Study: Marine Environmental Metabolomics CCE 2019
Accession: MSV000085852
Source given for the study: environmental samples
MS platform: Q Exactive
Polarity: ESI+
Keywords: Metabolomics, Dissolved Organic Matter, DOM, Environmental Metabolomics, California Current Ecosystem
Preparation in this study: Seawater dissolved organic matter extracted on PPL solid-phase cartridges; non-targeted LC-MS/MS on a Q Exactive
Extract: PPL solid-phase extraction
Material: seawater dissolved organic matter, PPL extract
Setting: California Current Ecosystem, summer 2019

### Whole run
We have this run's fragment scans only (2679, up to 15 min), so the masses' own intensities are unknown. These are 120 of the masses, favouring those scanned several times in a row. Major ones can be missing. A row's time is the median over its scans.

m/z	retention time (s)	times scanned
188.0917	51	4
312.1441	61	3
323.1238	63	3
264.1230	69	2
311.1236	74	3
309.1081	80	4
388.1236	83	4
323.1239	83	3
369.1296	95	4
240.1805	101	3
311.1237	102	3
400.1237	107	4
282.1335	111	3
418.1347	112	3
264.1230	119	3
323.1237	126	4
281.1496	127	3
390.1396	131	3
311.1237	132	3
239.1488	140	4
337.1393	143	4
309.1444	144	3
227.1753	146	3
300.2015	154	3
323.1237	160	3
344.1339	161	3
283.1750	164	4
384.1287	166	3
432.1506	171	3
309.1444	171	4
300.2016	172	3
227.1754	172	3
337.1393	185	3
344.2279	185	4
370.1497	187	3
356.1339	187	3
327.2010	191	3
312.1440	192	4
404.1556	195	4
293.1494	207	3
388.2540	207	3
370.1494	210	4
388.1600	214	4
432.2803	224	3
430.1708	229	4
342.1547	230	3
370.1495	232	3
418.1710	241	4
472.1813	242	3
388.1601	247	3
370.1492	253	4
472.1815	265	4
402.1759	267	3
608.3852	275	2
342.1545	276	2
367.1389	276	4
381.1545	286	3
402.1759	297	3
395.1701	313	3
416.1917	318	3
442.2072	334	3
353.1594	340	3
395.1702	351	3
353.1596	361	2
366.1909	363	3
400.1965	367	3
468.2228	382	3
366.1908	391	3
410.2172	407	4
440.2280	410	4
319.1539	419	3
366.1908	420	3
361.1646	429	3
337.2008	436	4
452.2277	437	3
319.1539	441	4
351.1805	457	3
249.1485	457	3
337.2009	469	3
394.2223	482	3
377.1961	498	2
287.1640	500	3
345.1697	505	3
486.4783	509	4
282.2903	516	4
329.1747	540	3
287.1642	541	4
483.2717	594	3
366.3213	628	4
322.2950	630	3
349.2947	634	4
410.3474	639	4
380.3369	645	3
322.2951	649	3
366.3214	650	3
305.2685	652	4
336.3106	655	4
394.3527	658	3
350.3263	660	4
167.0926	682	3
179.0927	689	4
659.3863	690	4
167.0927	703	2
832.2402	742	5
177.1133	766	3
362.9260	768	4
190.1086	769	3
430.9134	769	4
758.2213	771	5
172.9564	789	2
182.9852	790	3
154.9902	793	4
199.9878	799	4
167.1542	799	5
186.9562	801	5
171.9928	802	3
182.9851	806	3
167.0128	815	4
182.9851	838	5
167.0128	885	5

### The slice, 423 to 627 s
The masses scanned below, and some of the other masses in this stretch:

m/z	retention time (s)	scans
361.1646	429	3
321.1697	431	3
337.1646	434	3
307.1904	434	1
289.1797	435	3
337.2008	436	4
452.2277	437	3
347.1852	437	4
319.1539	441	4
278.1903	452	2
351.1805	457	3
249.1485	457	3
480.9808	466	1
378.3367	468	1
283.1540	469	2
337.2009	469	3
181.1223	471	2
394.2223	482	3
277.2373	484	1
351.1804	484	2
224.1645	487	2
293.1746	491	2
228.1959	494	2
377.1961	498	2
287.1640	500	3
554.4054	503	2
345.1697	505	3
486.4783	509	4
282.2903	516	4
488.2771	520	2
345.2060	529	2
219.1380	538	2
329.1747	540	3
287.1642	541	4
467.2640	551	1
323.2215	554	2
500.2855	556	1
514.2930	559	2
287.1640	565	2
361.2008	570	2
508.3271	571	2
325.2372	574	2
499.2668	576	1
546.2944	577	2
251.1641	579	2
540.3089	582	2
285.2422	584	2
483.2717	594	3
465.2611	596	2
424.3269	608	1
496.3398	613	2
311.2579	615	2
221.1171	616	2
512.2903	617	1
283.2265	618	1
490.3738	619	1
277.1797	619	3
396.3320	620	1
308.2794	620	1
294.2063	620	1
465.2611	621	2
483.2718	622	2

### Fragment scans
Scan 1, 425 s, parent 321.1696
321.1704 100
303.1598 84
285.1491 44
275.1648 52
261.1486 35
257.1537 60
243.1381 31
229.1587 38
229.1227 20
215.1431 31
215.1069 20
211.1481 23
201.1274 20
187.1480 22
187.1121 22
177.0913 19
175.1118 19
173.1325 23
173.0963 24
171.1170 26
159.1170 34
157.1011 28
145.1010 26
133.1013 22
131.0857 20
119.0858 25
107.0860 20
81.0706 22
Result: Ion formula C18H25O5+; adduct and structure open. (p = 1.00).
Peak formulas, by exact mass: 81.0706 C6H9+; 107.0860 C8H11+; 119.0858 C9H11+; 131.0857 C10H11+; 133.1013 C10H13+; 157.1011 C12H13+; 159.1170 C12H15+; 171.1170 C13H15+; 173.0963 C12H13O+; 173.1325 C13H17+; 175.1118 C12H15O+; 177.0913 C11H13O2+; 187.1121 C13H15O+; 187.1480 C14H19+; 201.1274 C14H17O+; 211.1481 C16H19+; 215.1069 C14H15O2+; 215.1431 C15H19O+; 229.1227 C15H17O2+ loss of C3H8O3; 229.1587 C16H21O+ loss of C2H4O4; 243.1381 C16H19O2+ loss of C2H6O3; 257.1537 C17H21O2+ loss of CH2O2 + H2O; 261.1486 C16H21O3+ loss of C2H4O2; 275.1648 C17H23O3+ loss of CH2O2; 285.1491 C18H21O3+ loss of 2 H2O; 303.1598 C18H23O4+ loss of H2O; 321.1704 C18H25O5+ precursor

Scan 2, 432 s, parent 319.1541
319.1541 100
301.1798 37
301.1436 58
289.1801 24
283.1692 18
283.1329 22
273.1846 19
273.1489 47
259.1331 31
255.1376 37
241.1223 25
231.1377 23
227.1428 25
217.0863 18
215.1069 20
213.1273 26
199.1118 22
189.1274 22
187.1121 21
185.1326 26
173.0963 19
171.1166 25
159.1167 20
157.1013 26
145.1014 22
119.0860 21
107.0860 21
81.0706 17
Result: Ion formula C18H23O5+; adduct and structure open. (p = 1.00).
Peak formulas, by exact mass: 81.0706 C6H9+; 107.0860 C8H11+; 119.0860 C9H11+; 157.1013 C12H13+; 159.1167 C12H15+; 171.1166 C13H15+; 173.0963 C12H13O+; 185.1326 C14H17+; 187.1121 C13H15O+; 189.1274 C13H17O+; 199.1118 C14H15O+; 213.1273 C15H17O+; 215.1069 C14H15O2+; 217.0863 C13H13O3+; 241.1223 C16H17O2+ loss of C2H6O3; 259.1331 C16H19O3+ loss of C2H4O2; 273.1489 C17H21O3+ loss of CH2O2; 283.1329 C18H19O3+ loss of 2 H2O; 301.1436 C18H21O4+ loss of H2O; 319.1541 C18H23O5+ precursor

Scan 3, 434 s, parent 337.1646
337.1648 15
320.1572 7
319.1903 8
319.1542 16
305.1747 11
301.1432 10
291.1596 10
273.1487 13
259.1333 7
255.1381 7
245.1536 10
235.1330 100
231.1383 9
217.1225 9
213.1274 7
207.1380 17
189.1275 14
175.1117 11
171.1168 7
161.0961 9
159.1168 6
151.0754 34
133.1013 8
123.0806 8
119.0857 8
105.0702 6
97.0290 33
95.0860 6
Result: Ion formula C18H25O6+; adduct and structure open. (p = 1.00).
Peak formulas, by exact mass: 95.0860 C7H11+; 97.0290 C5H5O2+; 105.0702 C8H9+; 119.0857 C9H11+; 123.0806 C8H11O+; 133.1013 C10H13+; 151.0754 C9H11O2+; 159.1168 C12H15+; 161.0961 C11H13O+; 171.1168 C13H15+; 175.1117 C12H15O+; 189.1275 C13H17O+; 207.1380 C13H19O2+; 213.1274 C15H17O+; 217.1225 C14H17O2+; 231.1383 C15H19O2+; 235.1330 C14H19O3+; 245.1536 C16H21O2+ loss of C2H4O4; 255.1381 C17H19O2+; 259.1333 C16H19O3+ loss of C2H6O3; 273.1487 C17H21O3+ loss of CH2O2 + H2O; 291.1596 C17H23O4+ loss of CH2O2; 319.1542 C18H23O5+ loss of H2O; 337.1648 C18H25O6+ precursor

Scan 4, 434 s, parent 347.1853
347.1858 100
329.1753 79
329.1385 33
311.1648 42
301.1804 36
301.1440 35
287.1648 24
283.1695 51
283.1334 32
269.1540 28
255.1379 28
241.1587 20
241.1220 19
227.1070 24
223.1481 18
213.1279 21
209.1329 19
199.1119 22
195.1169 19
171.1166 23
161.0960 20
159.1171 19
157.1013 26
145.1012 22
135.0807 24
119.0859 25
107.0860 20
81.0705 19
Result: Ion formula C20H27O5+; adduct and structure open. (p = 0.99).
Peak formulas, by exact mass: 81.0705 C6H9+; 107.0860 C8H11+; 119.0859 C9H11+; 135.0807 C9H11O+; 157.1013 C12H13+; 159.1171 C12H15+; 161.0960 C11H13O+; 171.1166 C13H15+; 195.1169 C15H15+; 199.1119 C14H15O+; 209.1329 C16H17+; 213.1279 C15H17O+; 223.1481 C17H19+; 227.1070 C15H15O2+; 241.1587 C17H21O+; 255.1379 C17H19O2+ loss of C3H8O3; 269.1540 C18H21O2+ loss of C2H6O3; 283.1334 C18H19O3+; 283.1695 C19H23O2+ loss of CH2O2 + H2O; 287.1648 C18H23O3+ loss of C2H4O2; 301.1440 C18H21O4+ loss of C2H6O; 301.1804 C19H25O3+ loss of CH2O2; 311.1648 C20H23O3+ loss of 2 H2O; 329.1753 C20H25O4+ loss of H2O; 347.1858 C20H27O5+ precursor

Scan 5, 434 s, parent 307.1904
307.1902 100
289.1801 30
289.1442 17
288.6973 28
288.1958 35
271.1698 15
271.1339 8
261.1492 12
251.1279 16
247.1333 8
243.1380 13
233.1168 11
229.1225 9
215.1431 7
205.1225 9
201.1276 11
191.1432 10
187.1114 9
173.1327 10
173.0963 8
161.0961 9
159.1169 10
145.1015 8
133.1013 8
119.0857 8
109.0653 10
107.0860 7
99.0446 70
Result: Ion formula C18H27O4+; adduct and structure open. (p = 0.98).
Peak formulas, by exact mass: 99.0446 C5H7O2+; 107.0860 C8H11+; 109.0653 C7H9O+; 119.0857 C9H11+; 133.1013 C10H13+; 159.1169 C12H15+; 161.0961 C11H13O+; 173.0963 C12H13O+; 173.1327 C13H17+; 187.1114 C13H15O+; 191.1432 C13H19O+; 201.1276 C14H17O+; 205.1225 C13H17O2+; 215.1431 C15H19O+ loss of C3H8O3; 229.1225 C15H17O2+; 243.1380 C16H19O2+; 247.1333 C15H19O3+ loss of C3H8O; 251.1279 C14H19O4+ loss of C4H8; 261.1492 C16H21O3+ loss of C2H6O; 271.1698 C18H23O2+ loss of 2 H2O; 289.1801 C18H25O3+ loss of H2O; 307.1902 C18H27O4+ precursor

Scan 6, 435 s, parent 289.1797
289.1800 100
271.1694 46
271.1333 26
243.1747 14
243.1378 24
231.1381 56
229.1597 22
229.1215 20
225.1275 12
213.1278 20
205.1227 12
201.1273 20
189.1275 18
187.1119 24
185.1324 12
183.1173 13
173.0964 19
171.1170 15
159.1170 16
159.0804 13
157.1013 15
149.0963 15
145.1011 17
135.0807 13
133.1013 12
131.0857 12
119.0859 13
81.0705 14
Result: Ion formula C18H25O3+; adduct and structure open. (p = 1.00).
Peak formulas, by exact mass: 81.0705 C6H9+; 119.0859 C9H11+; 131.0857 C10H11+; 133.1013 C10H13+; 135.0807 C9H11O+; 149.0963 C10H13O+; 157.1013 C12H13+; 159.0804 C11H11O+; 159.1170 C12H15+; 171.1170 C13H15+; 173.0964 C12H13O+; 183.1173 C14H15+; 185.1324 C14H17+; 187.1119 C13H15O+; 189.1275 C13H17O+; 201.1273 C14H17O+ loss of C4H8O2; 205.1227 C13H17O2+ loss of C5H8O; 213.1278 C15H17O+ loss of C3H8O2; 225.1275 C16H17O+; 229.1597 C16H21O+ loss of C2H4O2; 231.1381 C15H19O2+ loss of C3H6O; 243.1378 C16H19O2+ loss of C2H6O; 243.1747 C17H23O+ loss of CH2O2; 271.1694 C18H23O2+ loss of H2O; 289.1800 C18H25O3+ precursor

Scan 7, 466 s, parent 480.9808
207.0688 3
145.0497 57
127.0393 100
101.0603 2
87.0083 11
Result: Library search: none. No confident formula. Small ions: 145.0497 C6H9O4+, 127.0393 C6H7O3+, 87.0083 C3H3O3+.

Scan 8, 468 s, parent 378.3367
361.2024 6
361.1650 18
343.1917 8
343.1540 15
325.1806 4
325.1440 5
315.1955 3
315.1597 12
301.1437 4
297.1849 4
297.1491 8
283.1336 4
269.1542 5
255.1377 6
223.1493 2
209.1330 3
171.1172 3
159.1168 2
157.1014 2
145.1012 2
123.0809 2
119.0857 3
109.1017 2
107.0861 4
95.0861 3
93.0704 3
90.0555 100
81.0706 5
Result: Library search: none. Tentative formulas, best first: C24H44NO2+ 0.41. Small ions: 90.0555 C3H8NO2+.

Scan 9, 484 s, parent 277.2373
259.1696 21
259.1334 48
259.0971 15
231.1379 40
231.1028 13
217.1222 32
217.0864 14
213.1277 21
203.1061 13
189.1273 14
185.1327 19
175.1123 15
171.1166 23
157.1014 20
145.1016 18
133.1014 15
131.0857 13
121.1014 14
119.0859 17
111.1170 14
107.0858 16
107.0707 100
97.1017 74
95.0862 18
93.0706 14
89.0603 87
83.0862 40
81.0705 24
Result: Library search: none. No confident formula. Small ions: 107.0707 C4H11O3+, 89.0603 C4H9O2+.

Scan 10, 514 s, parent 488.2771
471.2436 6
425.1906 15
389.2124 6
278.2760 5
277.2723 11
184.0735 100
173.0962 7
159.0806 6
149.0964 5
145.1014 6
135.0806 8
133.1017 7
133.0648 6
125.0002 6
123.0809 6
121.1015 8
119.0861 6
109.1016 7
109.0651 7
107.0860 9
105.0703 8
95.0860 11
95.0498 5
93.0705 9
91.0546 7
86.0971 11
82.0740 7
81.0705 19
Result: Probably LPC 16:4, C24H42NO7P, as [M+H]+. This scan alone may not settle the call. (p = 0.85).
Peak formulas, by exact mass: 81.0705 C6H9+; 86.0971 C5H12N+; 91.0546 C7H7+; 93.0705 C7H9+; 95.0498 C6H7O+; 95.0860 C7H11+; 105.0703 C8H9+; 107.0860 C8H11+; 109.0651 C7H9O+; 109.1016 C8H13+; 119.0861 C9H11+; 121.1015 C9H13+; 123.0809 C8H11O+; 125.0002 C2H6O4P+; 133.0648 C9H9O+; 133.1017 C10H13+; 135.0806 C9H11O+; 149.0964 C10H13O+; 159.0806 C11H11O+; 173.0962 C12H13O+; 184.0735 C5H15NO4P+

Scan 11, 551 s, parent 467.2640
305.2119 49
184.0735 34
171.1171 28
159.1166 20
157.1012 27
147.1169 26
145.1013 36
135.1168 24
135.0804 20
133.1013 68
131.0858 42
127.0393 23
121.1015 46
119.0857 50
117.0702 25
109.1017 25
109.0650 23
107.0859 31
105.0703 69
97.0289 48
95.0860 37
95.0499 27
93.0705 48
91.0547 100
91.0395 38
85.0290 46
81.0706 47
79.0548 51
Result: C25H39O8+ fits the precursor's mass; [M+H]+ of C25H38O8. Structure not assigned.
Peak formulas, by exact mass: 79.0548 C6H7+; 81.0706 C6H9+; 85.0290 C4H5O2+; 91.0395 C3H7O3+; 91.0547 C7H7+; 93.0705 C7H9+; 95.0499 C6H7O+; 95.0860 C7H11+; 97.0289 C5H5O2+; 105.0703 C8H9+; 107.0859 C8H11+; 109.0650 C7H9O+; 109.1017 C8H13+; 117.0702 C9H9+; 119.0857 C9H11+; 121.1015 C9H13+; 127.0393 C6H7O3+; 131.0858 C10H11+; 133.1013 C10H13+; 135.0804 C9H11O+; 135.1168 C10H15+; 147.1169 C11H15+; 157.1012 C12H13+; 159.1166 C12H15+; 171.1171 C13H15+; 305.2119 C19H29O3+

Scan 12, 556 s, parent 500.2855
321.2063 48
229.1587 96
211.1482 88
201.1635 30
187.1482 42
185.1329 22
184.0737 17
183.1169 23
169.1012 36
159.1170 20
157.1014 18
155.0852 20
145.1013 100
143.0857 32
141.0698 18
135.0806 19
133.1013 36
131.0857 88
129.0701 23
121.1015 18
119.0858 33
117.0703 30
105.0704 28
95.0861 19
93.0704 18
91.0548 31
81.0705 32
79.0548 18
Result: Ion formula C25H42NO9+; adduct and structure open. (p = 0.99).
Peak formulas, by exact mass: 79.0548 C6H7+; 81.0705 C6H9+; 91.0548 C7H7+; 93.0704 C7H9+; 95.0861 C7H11+; 105.0704 C8H9+; 117.0703 C9H9+; 119.0858 C9H11+; 121.1015 C9H13+; 129.0701 C10H9+; 131.0857 C10H11+; 133.1013 C10H13+; 135.0806 C9H11O+; 141.0698 C11H9+; 143.0857 C11H11+; 155.0852 C12H11+; 157.1014 C12H13+; 159.1170 C12H15+; 169.1012 C13H13+; 183.1169 C14H15+; 185.1329 C14H17+; 187.1482 C14H19+; 201.1635 C15H21+; 211.1482 C16H19+; 229.1587 C16H21O+; 321.2063 C19H29O4+

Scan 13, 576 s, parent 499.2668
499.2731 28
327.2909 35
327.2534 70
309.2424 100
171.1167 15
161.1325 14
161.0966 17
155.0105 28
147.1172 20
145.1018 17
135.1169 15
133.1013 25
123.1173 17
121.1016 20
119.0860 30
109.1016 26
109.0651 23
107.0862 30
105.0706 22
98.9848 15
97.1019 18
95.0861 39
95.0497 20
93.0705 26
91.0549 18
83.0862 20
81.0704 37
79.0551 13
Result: Ion formula C22H44O10P+; adduct and structure open. Another ion of the same compound would help confirm this. (p = 0.96).
Peak formulas, by exact mass: 79.0551 C6H7+; 81.0704 C6H9+; 83.0862 C6H11+; 91.0549 C7H7+; 93.0705 C7H9+; 95.0497 C6H7O+; 95.0861 C7H11+; 97.1019 C7H13+; 98.9848 H4O4P+; 105.0706 C8H9+; 107.0862 C8H11+; 109.0651 C7H9O+; 109.1016 C8H13+; 119.0860 C9H11+; 121.1016 C9H13+; 123.1173 C9H15+; 133.1013 C10H13+; 135.1169 C10H15+; 147.1172 C11H15+; 155.0105 C3H8O5P+; 161.0966 C11H13O+; 161.1325 C12H17+; 171.1167 C13H15+; 327.2534 C19H35O4+; 327.2909 C20H39O3+; 499.2731 C22H44O10P+ precursor

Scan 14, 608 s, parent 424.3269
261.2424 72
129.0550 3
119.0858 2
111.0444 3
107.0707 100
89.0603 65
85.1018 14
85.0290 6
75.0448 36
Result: Likely formula C21H42O7 ([M+NH4]+, ion C21H46NO7+). (p = 0.90).
Peak formulas, by exact mass: 75.0448 C3H7O2+; 85.0290 C4H5O2+; 85.1018 C6H13+; 89.0603 C4H9O2+; 107.0707 C4H11O3+; 261.2424 C15H33O3+

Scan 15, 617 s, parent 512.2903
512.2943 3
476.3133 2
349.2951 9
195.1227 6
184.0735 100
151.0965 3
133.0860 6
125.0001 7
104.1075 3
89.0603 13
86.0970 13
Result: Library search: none. No confident formula. Small ions: 133.0860 C6H13O3+, 89.0603 C4H9O2+, 86.0970 C5H12N+.

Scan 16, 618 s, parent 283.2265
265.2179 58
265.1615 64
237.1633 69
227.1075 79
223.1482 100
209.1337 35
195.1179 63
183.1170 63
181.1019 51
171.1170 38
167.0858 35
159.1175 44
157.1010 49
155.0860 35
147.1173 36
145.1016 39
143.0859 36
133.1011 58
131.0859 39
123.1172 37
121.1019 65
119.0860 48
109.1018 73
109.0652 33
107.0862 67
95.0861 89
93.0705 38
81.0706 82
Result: Ion formula C17H31O3+; adduct and structure open.

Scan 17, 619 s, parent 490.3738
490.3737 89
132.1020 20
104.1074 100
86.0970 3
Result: Likely LDGCC 16:0, CCCCCCCCCCCCCCCC(=O)OCC(O)COC(OCC[N+](C)(C)C)C(=O)[O-] or a close isomer (C26H51NO7, [M+H]+). (p = 0.84).
Peak formulas, by exact mass: 104.1074 C5H14NO+; 132.1020 C6H14NO2+; 490.3737 C26H52NO7+ precursor

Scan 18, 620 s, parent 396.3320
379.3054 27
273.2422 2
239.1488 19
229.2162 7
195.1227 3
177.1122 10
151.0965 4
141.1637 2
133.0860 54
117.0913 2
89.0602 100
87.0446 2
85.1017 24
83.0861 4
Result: Tentatively 2-[2-[2-[2-(2-decoxyethoxy)ethoxy]ethoxy]ethoxy]ethanol, CCCCCCCCCCOCCOCCOCCOCCOCCO or a related isomer (C20H42O6, [M+NH4]+). (p = 0.52). Likely class: Organooxygen compounds.
Peak formulas, by exact mass: 85.1017 C6H13+; 89.0602 C4H9O2+; 133.0860 C6H13O3+; 151.0965 C6H15O4+; 177.1122 C8H17O4+; 239.1488 C10H23O6+

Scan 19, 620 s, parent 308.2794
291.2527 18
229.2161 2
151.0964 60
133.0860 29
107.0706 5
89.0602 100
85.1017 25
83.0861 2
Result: Tentatively 2-[2-(2-decoxyethoxy)ethoxy]ethanol, CCCCCCCCCCOCCOCCOCCO or a related isomer (C16H34O4, [M+NH4]+). (p = 0.56). Likely class: Organooxygen compounds.
Peak formulas, by exact mass: 85.1017 C6H13+; 107.0706 C4H11O3+; 151.0964 C6H15O4+

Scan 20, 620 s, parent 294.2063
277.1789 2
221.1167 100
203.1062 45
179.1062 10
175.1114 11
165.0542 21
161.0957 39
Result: Ion formula C17H28NO3+; adduct and structure open. This scan alone may not settle the call.

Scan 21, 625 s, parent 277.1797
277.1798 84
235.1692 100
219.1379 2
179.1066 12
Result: Likely formula C17H24O3 ([M+H]+, ion C17H25O3+). (p = 0.74).
Ranked candidates for C17H24O3 [M+H]+: (3,6-ditert-butyl-2-formylphenyl) acetate, CC(=O)Oc1c(C(C)(C)C)ccc(C(C)(C)C)c1C=O, p=0.09; (2,6-ditert-butyl-4-formylphenyl) acetate, CC(=O)Oc1c(C(C)(C)C)cc(C=O)cc1C(C)(C)C, p=0.04; CC(=O)OC=C1C=C(C(C)(C)C)C(=O)C(C(C)(C)C)=C1, p=0.03; something else, p=0.84
Peak formulas, by exact mass: 179.1066 C11H15O2+ loss of C6H10O; 235.1692 C15H23O2+ loss of C2H2O; 277.1798 C17H25O3+ precursor

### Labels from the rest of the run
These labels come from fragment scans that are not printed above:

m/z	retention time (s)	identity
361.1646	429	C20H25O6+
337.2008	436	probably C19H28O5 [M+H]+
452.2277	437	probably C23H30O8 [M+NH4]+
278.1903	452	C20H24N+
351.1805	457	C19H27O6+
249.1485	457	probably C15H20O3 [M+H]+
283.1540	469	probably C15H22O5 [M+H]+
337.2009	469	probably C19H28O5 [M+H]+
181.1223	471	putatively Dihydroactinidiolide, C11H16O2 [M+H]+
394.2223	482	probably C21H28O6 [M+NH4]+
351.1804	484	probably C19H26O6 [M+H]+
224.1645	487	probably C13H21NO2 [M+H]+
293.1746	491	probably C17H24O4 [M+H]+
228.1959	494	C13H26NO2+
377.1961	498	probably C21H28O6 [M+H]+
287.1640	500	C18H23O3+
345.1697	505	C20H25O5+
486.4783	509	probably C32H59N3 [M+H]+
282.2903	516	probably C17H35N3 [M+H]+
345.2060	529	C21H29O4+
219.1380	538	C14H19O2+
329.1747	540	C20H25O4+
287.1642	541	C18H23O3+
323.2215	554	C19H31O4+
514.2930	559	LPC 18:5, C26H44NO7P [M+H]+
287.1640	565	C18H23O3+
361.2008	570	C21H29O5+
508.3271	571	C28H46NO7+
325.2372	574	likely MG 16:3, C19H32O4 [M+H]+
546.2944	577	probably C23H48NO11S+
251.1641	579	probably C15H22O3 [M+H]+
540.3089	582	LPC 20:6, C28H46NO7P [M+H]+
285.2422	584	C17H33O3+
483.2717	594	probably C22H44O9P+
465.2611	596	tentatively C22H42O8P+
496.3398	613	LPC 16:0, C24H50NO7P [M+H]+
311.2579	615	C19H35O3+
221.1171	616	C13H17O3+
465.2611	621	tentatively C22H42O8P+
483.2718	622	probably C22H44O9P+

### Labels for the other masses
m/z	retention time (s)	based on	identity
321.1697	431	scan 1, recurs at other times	C18H25O5+ (perhaps background, or a peak's tail)
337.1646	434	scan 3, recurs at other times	C18H25O6+ (perhaps background, or a peak's tail)
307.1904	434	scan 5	C18H27O4+
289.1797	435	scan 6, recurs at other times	C18H25O3+ (perhaps background, or a peak's tail)
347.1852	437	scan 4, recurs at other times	C20H27O5+ (perhaps background, or a peak's tail)
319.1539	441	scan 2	C18H23O5+
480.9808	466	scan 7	no label
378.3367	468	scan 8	no label
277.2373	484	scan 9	no label
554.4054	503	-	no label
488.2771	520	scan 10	likely LPC 16:4, C24H42NO7P [M+H]+
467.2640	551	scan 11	probably C25H38O8 [M+H]+
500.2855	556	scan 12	C25H42NO9+
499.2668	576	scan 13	probably C22H44O10P+
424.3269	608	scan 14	probably C21H42O7 [M+NH4]+
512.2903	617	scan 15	no label
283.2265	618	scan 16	probably C17H31O3+
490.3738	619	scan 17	likely LDGCC 16:0 or an isomer, C26H51NO7 [M+H]+
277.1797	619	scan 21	probably C17H24O3 [M+H]+
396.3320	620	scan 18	tentatively 2-[2-[2-[2-(2-decoxyethoxy)ethoxy]ethoxy]ethoxy]ethanol or an isomer, C20H42O6 [M+NH4]+, usually a lab contaminant
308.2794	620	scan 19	tentatively 2-[2-(2-decoxyethoxy)ethoxy]ethanol or an isomer, C16H34O4 [M+NH4]+, usually a lab contaminant
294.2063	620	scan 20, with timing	probably [M+NH4]+ of the molecule that gives 277.1797 (C17H24O3)

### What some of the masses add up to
- At 619 s, 2 masses probably come from one molecule, C17H24O3: 277.1797 [M+H]+ and 294.2063 [M+NH4]+.